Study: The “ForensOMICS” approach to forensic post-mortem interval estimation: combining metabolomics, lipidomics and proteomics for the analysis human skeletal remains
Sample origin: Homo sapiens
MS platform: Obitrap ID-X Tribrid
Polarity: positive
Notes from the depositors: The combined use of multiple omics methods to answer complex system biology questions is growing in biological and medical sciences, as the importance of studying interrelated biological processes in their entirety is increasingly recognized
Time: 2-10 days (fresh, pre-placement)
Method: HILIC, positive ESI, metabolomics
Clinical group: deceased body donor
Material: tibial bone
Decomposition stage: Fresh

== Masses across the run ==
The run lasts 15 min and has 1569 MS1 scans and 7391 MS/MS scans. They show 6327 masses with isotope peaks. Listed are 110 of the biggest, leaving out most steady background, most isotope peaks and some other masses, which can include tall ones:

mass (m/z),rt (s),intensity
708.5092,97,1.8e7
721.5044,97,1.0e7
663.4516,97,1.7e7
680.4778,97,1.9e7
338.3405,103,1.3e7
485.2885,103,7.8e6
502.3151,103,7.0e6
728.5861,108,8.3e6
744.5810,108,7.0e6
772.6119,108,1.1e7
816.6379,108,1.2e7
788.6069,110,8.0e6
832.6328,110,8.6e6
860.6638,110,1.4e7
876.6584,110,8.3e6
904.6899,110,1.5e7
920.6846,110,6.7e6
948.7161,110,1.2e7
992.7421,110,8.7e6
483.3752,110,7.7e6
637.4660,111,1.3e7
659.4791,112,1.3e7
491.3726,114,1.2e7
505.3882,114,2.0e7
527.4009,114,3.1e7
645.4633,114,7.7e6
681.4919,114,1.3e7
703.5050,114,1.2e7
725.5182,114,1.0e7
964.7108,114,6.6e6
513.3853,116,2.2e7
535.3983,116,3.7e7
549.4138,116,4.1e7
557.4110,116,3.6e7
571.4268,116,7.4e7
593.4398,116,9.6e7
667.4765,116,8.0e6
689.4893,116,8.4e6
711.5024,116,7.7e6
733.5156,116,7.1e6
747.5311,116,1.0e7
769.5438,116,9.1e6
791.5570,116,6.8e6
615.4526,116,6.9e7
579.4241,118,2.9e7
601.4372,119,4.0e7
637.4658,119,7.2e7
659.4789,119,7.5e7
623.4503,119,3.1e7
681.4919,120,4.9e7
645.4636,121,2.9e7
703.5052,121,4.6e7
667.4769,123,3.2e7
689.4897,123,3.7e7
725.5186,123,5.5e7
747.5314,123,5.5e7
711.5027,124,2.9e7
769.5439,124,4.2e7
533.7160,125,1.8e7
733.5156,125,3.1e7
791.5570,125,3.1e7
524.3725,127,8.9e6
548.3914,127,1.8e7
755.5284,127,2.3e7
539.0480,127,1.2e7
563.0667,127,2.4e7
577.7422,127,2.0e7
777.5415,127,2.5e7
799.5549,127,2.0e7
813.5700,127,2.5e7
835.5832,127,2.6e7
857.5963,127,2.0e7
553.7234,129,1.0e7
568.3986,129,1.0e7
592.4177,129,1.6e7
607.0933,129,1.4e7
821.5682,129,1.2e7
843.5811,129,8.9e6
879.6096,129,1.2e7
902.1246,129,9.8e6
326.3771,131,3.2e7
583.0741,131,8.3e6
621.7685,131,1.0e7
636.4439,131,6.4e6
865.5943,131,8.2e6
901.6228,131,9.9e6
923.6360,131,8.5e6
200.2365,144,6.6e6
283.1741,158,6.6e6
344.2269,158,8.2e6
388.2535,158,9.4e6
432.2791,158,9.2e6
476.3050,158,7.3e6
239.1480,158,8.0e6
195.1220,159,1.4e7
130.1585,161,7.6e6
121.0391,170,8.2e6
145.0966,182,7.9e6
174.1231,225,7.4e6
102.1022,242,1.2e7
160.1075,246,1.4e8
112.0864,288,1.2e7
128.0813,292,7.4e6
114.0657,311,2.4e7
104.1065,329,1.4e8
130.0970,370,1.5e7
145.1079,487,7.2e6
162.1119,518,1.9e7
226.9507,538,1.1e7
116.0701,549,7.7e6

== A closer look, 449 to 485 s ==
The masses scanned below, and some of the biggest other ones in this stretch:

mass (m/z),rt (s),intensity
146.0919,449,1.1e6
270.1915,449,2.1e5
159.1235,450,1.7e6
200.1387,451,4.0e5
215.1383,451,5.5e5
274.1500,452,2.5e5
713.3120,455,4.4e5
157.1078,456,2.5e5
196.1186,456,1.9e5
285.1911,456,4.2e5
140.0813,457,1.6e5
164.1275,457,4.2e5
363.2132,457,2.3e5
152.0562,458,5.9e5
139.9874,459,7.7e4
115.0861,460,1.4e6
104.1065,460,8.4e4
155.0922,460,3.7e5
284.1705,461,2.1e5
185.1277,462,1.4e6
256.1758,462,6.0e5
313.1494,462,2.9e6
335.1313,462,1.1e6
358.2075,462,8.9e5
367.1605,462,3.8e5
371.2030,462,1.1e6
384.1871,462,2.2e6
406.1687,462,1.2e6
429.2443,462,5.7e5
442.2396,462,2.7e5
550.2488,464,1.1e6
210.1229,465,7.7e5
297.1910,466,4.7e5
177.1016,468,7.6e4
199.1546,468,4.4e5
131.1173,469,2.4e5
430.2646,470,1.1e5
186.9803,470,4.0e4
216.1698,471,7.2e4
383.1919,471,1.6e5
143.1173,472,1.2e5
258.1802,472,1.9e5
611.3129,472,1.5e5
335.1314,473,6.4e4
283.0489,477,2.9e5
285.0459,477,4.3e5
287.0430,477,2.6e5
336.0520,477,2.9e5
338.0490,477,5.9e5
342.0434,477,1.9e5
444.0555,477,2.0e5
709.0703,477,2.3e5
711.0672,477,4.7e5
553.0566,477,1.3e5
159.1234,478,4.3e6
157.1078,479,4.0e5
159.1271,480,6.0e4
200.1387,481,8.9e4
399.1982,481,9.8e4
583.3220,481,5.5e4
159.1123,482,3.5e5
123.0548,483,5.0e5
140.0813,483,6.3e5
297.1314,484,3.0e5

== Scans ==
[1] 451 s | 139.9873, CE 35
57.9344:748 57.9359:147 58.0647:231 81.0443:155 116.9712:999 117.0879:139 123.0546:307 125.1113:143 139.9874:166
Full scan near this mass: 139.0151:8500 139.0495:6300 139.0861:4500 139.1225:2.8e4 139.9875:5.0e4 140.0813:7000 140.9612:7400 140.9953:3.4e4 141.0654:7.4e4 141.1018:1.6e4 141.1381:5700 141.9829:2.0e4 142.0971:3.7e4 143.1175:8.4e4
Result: Likely inorganic or metal-containing ion. This scan alone may not settle the call. Confidence 0.78.

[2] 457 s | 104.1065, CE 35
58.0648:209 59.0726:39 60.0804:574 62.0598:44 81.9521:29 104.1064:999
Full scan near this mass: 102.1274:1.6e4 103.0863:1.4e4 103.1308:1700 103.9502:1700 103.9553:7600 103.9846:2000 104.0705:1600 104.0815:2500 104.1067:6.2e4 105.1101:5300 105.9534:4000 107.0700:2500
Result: Tentatively Choline, C[N+](C)(C)CCO (C5H14NO, [M]+). Confidence 0.58. Likely class: Organonitrogen compounds.
Ranked candidates for C5H14NO [M]+: 58% Choline, C[N+](C)(C)CCO; 42% none of these
Assigned peaks: 58.0648: C3H8N+ (C2H6O lost); 60.0804: C3H10N+ (C2H4O lost); 62.0598: C2H8NO+ (C3H6 lost); 104.1064: precursor

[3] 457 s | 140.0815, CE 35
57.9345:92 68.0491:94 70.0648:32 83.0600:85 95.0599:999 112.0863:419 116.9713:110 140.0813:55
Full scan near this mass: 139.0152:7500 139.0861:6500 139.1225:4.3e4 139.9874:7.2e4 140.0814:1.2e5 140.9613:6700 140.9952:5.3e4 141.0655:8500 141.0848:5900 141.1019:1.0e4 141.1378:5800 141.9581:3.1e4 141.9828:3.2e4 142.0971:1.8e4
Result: Likely formula C6H9N3O ([M+H]+, ion C6H10N3O+). Confidence 0.76.
Ranked candidates for C6H9N3O [M+H]+: 35% N-[2-(1H-imidazol-5-yl)ethyl]formamide, O=CNCCc1cnc[nH]1; 65% none of these
Assigned peaks: 68.0491: C4H6N+ (C2H4N2O lost); 83.0600: C4H7N2+ (C2H3NO lost); 95.0599: C5H7N2+ (CH3NO lost); 112.0863: C5H10N3+ (CO lost); 140.0813: precursor

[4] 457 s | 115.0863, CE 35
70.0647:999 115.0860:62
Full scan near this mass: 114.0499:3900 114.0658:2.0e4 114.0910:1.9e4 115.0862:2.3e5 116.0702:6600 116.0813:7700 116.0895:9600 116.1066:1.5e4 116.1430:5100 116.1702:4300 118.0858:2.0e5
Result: Likely formula C5H10N2O ([M+H]+, ion C5H11N2O+). This scan alone may not settle the call. Confidence 0.72.
Ranked candidates for C5H10N2O [M+H]+: 10% prolinamide, NC(=O)C1CCCN1; 3% 3-aminopiperidin-2-one, NC1CCCNC1=O; 87% none of these
Assigned peaks: 70.0647: C4H8N+ (CH3NO lost); 115.0860: precursor

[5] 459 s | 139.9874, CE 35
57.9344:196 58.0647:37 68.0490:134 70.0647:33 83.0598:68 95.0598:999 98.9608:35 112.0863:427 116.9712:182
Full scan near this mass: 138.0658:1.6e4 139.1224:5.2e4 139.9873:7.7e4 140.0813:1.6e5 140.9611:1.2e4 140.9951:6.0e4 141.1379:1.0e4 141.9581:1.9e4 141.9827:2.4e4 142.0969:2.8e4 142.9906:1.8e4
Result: Likely inorganic or metal-containing ion. This scan alone may not settle the call. Confidence 0.78. The spectrum may be mixed.

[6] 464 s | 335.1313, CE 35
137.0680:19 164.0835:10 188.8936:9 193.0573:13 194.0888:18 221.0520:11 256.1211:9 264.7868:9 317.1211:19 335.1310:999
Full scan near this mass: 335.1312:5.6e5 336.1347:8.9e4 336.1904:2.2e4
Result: [M+Na]+ of C13H20N4O5; a weak lead is NC(=O)C1CCCN1C(=O)C(CO)NC(=O)C1CCC(=O)N1 or something close to it. Confidence 0.64.
Assigned peaks: 137.0680: C5H10N2NaO+ (C8H10N2O4 lost); 193.0573: C7H10N2NaO3+ (C6H10N2O2 lost); 194.0888: C7H13N3NaO2+ (C6H7NO3 lost); 221.0520: C8H10N2NaO4+ (C5H10N2O lost); 317.1211: C13H18N4NaO4+ (H2O lost); 335.1310: precursor

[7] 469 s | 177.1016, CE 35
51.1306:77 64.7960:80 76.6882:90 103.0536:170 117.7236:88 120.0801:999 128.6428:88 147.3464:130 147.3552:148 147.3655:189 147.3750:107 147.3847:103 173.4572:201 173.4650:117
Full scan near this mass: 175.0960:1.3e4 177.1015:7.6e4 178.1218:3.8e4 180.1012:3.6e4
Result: Ion formula C10H13N2O+; adduct and structure open. Confidence 1.00.
Ranked candidates for C10H12N2O [M+H]+: 12% 1-methyl-3-[(E)-2-phenylethenyl]urea, CNC(=O)NC=Cc1ccccc1; 88% none of these
Assigned peaks: 103.0536: C8H7+ (C2H6N2O lost); 120.0801: C8H10N+ (C2H3NO lost)

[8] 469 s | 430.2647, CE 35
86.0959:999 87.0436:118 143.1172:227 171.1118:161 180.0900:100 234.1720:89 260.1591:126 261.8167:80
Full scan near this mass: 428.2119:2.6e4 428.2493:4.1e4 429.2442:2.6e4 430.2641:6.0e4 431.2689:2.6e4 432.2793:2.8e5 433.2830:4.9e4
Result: Tentative composition C19H36N5O6+. Confidence 0.56.
Assigned peaks: 86.0959: C5H12N+; 87.0436: C4H7O2+; 143.1172: C7H15N2O+; 171.1118: C8H15N2O2+; 260.1591: C11H22N3O4+ (C8H14N2O2 lost)

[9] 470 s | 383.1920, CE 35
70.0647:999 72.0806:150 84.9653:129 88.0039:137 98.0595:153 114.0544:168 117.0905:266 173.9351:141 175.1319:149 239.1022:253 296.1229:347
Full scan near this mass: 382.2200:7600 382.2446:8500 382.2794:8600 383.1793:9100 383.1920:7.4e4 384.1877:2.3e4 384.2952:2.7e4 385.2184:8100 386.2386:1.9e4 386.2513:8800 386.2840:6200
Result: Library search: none. Formula: undetermined.

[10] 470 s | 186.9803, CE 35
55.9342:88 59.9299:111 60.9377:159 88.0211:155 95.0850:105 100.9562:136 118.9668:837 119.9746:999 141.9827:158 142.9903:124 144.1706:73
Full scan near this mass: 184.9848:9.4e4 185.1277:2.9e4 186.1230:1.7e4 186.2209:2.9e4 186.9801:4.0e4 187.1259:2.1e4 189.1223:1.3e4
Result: Likely inorganic or metal-containing ion. Confidence 0.80.

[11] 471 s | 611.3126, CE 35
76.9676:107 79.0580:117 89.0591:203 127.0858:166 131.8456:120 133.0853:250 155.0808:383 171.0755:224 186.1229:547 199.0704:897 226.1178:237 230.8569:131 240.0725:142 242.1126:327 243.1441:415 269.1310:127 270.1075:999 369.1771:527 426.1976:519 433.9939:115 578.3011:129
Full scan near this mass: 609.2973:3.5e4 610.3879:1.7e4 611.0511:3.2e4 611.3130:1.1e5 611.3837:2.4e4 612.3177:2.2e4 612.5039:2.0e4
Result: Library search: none. Formula: undetermined.

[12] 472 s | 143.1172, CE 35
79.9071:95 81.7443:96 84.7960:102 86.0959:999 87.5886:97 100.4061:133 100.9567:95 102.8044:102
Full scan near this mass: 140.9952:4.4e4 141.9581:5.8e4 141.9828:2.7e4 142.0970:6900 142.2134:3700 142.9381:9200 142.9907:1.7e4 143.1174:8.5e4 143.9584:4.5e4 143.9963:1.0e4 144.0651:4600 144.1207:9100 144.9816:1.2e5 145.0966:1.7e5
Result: Ion formula C7H15N2O+; adduct and structure open. May be an in-source fragment. Confidence 0.98.
Assigned peaks: 86.0959: C5H12N+ (C2H3NO lost)

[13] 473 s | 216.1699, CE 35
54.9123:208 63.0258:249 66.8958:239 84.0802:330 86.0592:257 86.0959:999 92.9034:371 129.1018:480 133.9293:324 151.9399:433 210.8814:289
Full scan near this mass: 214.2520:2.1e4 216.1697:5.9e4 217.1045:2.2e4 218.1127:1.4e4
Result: Tentative composition C10H22N3O2+. Much of the strong signal is not assigned to this ion.

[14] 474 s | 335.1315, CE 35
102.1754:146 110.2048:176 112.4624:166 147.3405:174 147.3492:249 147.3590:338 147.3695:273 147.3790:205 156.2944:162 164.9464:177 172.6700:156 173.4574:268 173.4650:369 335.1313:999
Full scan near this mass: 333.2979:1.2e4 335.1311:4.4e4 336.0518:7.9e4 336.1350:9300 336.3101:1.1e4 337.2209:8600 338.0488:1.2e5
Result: Tentative composition C13H20N4NaO5+. This scan alone may not settle the call. Much of the strong signal is not assigned to this ion.

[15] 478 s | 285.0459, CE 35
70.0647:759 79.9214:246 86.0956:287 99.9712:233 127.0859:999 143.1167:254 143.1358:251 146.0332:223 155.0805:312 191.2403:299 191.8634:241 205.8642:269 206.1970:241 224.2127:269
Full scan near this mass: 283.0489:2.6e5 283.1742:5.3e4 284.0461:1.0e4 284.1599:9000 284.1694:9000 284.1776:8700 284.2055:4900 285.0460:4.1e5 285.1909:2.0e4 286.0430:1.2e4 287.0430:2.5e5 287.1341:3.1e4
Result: Likely Sulfaethidole, CCc1nnc(NS(=O)(=O)c2ccc(N)cc2)s1 or a close isomer (C10H12N4O2S2, [M+H]+). This scan alone may not settle the call. Confidence 0.77.
Ranked candidates for C10H12N4O2S2 [M+H]+: 35% Sulfaethidole, CCc1nnc(NS(=O)(=O)c2ccc(N)cc2)s1; 65% none of these
Assigned peaks: 70.0647: C4H8N+; 99.9712: C2N2OS+•; 127.0859: C6H11N2O+ (C4H2N2OS2 lost); 146.0332: C7H4N3O+ (C3H9NOS2 lost); 155.0805: C7H11N2O2+ (C3H2N2S2 lost)

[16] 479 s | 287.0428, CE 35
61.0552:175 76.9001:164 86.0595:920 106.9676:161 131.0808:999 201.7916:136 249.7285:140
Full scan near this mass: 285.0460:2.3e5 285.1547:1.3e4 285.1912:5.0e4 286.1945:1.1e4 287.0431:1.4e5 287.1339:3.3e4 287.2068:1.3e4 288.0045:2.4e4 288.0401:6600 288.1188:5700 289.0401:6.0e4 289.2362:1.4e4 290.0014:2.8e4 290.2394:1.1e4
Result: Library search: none. Formula: undetermined.

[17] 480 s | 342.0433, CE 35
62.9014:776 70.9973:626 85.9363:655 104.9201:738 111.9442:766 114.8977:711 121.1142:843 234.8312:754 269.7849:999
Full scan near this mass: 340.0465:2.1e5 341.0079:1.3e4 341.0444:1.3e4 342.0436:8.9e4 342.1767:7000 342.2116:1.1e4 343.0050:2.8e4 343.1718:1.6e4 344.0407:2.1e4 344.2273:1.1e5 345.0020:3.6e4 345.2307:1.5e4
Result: Likely inorganic or metal-containing ion. Confidence 0.65.

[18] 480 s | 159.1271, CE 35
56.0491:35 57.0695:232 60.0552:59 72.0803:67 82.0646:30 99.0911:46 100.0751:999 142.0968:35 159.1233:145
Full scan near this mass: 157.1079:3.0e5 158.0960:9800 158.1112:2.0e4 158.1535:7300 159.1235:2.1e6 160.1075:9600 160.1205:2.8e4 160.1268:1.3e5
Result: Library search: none. Formula: undetermined. The spectrum may be mixed.

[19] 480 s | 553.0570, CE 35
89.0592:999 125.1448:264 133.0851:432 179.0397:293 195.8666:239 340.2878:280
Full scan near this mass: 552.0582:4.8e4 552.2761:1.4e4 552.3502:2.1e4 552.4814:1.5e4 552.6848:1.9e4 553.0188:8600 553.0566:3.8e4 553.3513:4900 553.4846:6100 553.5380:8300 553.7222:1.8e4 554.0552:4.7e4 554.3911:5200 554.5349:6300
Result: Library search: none. Formula: undetermined. The spectrum may be mixed.

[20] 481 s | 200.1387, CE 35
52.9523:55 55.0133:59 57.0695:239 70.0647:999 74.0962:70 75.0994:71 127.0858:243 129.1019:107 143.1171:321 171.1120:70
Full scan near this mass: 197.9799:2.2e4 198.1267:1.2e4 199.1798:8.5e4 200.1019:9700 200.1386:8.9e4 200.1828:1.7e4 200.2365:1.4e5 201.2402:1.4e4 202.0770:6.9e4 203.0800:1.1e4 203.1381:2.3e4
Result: Likely formula C9H17N3O2 ([M+H]+, ion C9H18N3O2+). Confidence 0.88. The spectrum may be mixed.
Ranked candidates for C9H17N3O2 [M+H]+: 8% 1-(2-aminoacetyl)-N,N-dimethylpyrrolidine-2-carboxamide, CN(C)C(=O)C1CCCN1C(=O)CN; 8% 1-(2-aminoacetyl)-N-ethylpyrrolidine-2-carboxamide, CCNC(=O)C1CCCN1C(=O)CN (in silico); 84% none of these
Assigned peaks: 57.0695: C4H9+ (C5H9N3O2 lost); 70.0647: C4H8N+ (C5H10N2O2 lost); 74.0962: C4H12N+ (C5H6N2O2 lost); 127.0858: C6H11N2O+ (C3H7NO lost); 129.1019: C6H13N2O+ (C3H5NO lost); 143.1171: C7H15N2O+ (C2H3NO lost); 171.1120: C8H15N2O2+ (CH3N lost)

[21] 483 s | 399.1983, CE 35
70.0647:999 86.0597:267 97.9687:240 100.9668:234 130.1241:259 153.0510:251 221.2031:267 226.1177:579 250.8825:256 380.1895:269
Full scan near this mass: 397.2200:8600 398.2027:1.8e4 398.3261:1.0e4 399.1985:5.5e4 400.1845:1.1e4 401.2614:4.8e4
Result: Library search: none. Formula: undetermined.

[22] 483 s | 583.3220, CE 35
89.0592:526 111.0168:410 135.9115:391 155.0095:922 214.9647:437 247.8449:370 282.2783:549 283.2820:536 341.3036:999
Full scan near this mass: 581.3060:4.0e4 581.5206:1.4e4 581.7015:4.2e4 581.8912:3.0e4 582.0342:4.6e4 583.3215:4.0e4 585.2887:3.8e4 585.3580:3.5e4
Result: Tentative composition C27H52O11P+. This scan alone may not settle the call. Much of the strong signal is not assigned to this ion.

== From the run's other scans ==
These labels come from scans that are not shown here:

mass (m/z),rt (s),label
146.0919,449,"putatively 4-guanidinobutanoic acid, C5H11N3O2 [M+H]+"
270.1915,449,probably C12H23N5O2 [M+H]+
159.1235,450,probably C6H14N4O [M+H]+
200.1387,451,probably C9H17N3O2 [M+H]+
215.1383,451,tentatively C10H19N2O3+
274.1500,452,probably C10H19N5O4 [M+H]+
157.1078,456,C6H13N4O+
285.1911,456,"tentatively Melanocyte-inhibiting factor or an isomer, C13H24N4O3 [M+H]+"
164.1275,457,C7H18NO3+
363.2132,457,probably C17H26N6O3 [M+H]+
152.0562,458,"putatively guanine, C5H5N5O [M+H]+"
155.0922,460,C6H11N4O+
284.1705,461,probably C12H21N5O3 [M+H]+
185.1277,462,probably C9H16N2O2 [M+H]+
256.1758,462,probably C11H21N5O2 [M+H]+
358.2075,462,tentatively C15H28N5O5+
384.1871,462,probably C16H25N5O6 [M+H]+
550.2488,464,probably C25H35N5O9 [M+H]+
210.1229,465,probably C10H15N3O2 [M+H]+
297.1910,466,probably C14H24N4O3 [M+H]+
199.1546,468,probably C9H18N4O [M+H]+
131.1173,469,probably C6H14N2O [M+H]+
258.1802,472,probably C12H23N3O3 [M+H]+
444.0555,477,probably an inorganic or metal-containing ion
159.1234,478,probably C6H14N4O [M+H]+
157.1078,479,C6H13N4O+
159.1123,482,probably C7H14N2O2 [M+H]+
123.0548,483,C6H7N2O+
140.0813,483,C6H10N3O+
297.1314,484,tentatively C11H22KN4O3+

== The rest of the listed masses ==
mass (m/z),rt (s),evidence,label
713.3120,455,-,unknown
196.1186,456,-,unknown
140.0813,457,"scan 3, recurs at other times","probably C6H9N3O [M+H]+ (perhaps background, or a peak's tail)"
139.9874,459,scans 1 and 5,probably an inorganic or metal-containing ion
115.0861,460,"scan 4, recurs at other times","probably C5H10N2O [M+H]+ (perhaps background, or a peak's tail)"
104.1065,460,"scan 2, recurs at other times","tentatively Choline, C5H14NO [M]+ (perhaps background, or a peak's tail)"
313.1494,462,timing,probably [M+H]+ of the molecule that gives 335.1313 (tentatively NC(=O)C1CCCN1C(=O)C(CO)NC(=O)C1CCC(=O)N1 or an isomer)
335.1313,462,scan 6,"tentatively NC(=O)C1CCCN1C(=O)C(CO)NC(=O)C1CCC(=O)N1 or an isomer, C13H20N4O5 [M+Na]+"
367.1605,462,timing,probably [M+H-NH3]+ of the molecule that gives 384.1871 (C16H25N5O6)
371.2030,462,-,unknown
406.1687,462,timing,probably [M+Na]+ of the molecule that gives 384.1871 (C16H25N5O6)
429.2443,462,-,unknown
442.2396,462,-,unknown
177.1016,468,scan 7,C10H13N2O+
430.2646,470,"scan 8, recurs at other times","tentatively C19H36N5O6+ (perhaps background, or a peak's tail)"
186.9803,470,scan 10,probably an inorganic or metal-containing ion
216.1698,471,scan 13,tentatively C10H22N3O2+ (the spectrum may be mixed)
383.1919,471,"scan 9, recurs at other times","unknown (perhaps background, or a peak's tail)"
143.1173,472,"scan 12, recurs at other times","C7H15N2O+ (perhaps background, or a peak's tail)"
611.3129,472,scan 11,unknown
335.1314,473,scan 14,tentatively C13H20N4NaO5+ (the spectrum may be mixed)
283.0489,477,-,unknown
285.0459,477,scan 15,"likely Sulfaethidole or an isomer, C10H12N4O2S2 [M+H]+, often an added standard"
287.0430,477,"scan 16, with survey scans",probably an isotope peak of 285.0459
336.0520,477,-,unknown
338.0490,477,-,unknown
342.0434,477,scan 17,probably an inorganic or metal-containing ion
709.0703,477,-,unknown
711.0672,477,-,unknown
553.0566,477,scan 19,unknown
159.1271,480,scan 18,unknown
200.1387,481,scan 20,probably C9H17N3O2 [M+H]+ (the spectrum may be mixed)
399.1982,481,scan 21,unknown
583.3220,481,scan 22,tentatively C27H52O11P+ (the spectrum may be mixed)

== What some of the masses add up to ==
- At 462 s, 2 masses probably come from one molecule, tentatively NC(=O)C1CCCN1C(=O)C(CO)NC(=O)C1CCC(=O)N1 or an isomer (C13H20N4O5): 335.1313 [M+Na]+ and 313.1494 [M+H]+.
- At 462 s, 3 masses probably come from one molecule, C16H25N5O6: 384.1871 [M+H]+, 406.1687 [M+Na]+ and 367.1605 [M+H-NH3]+.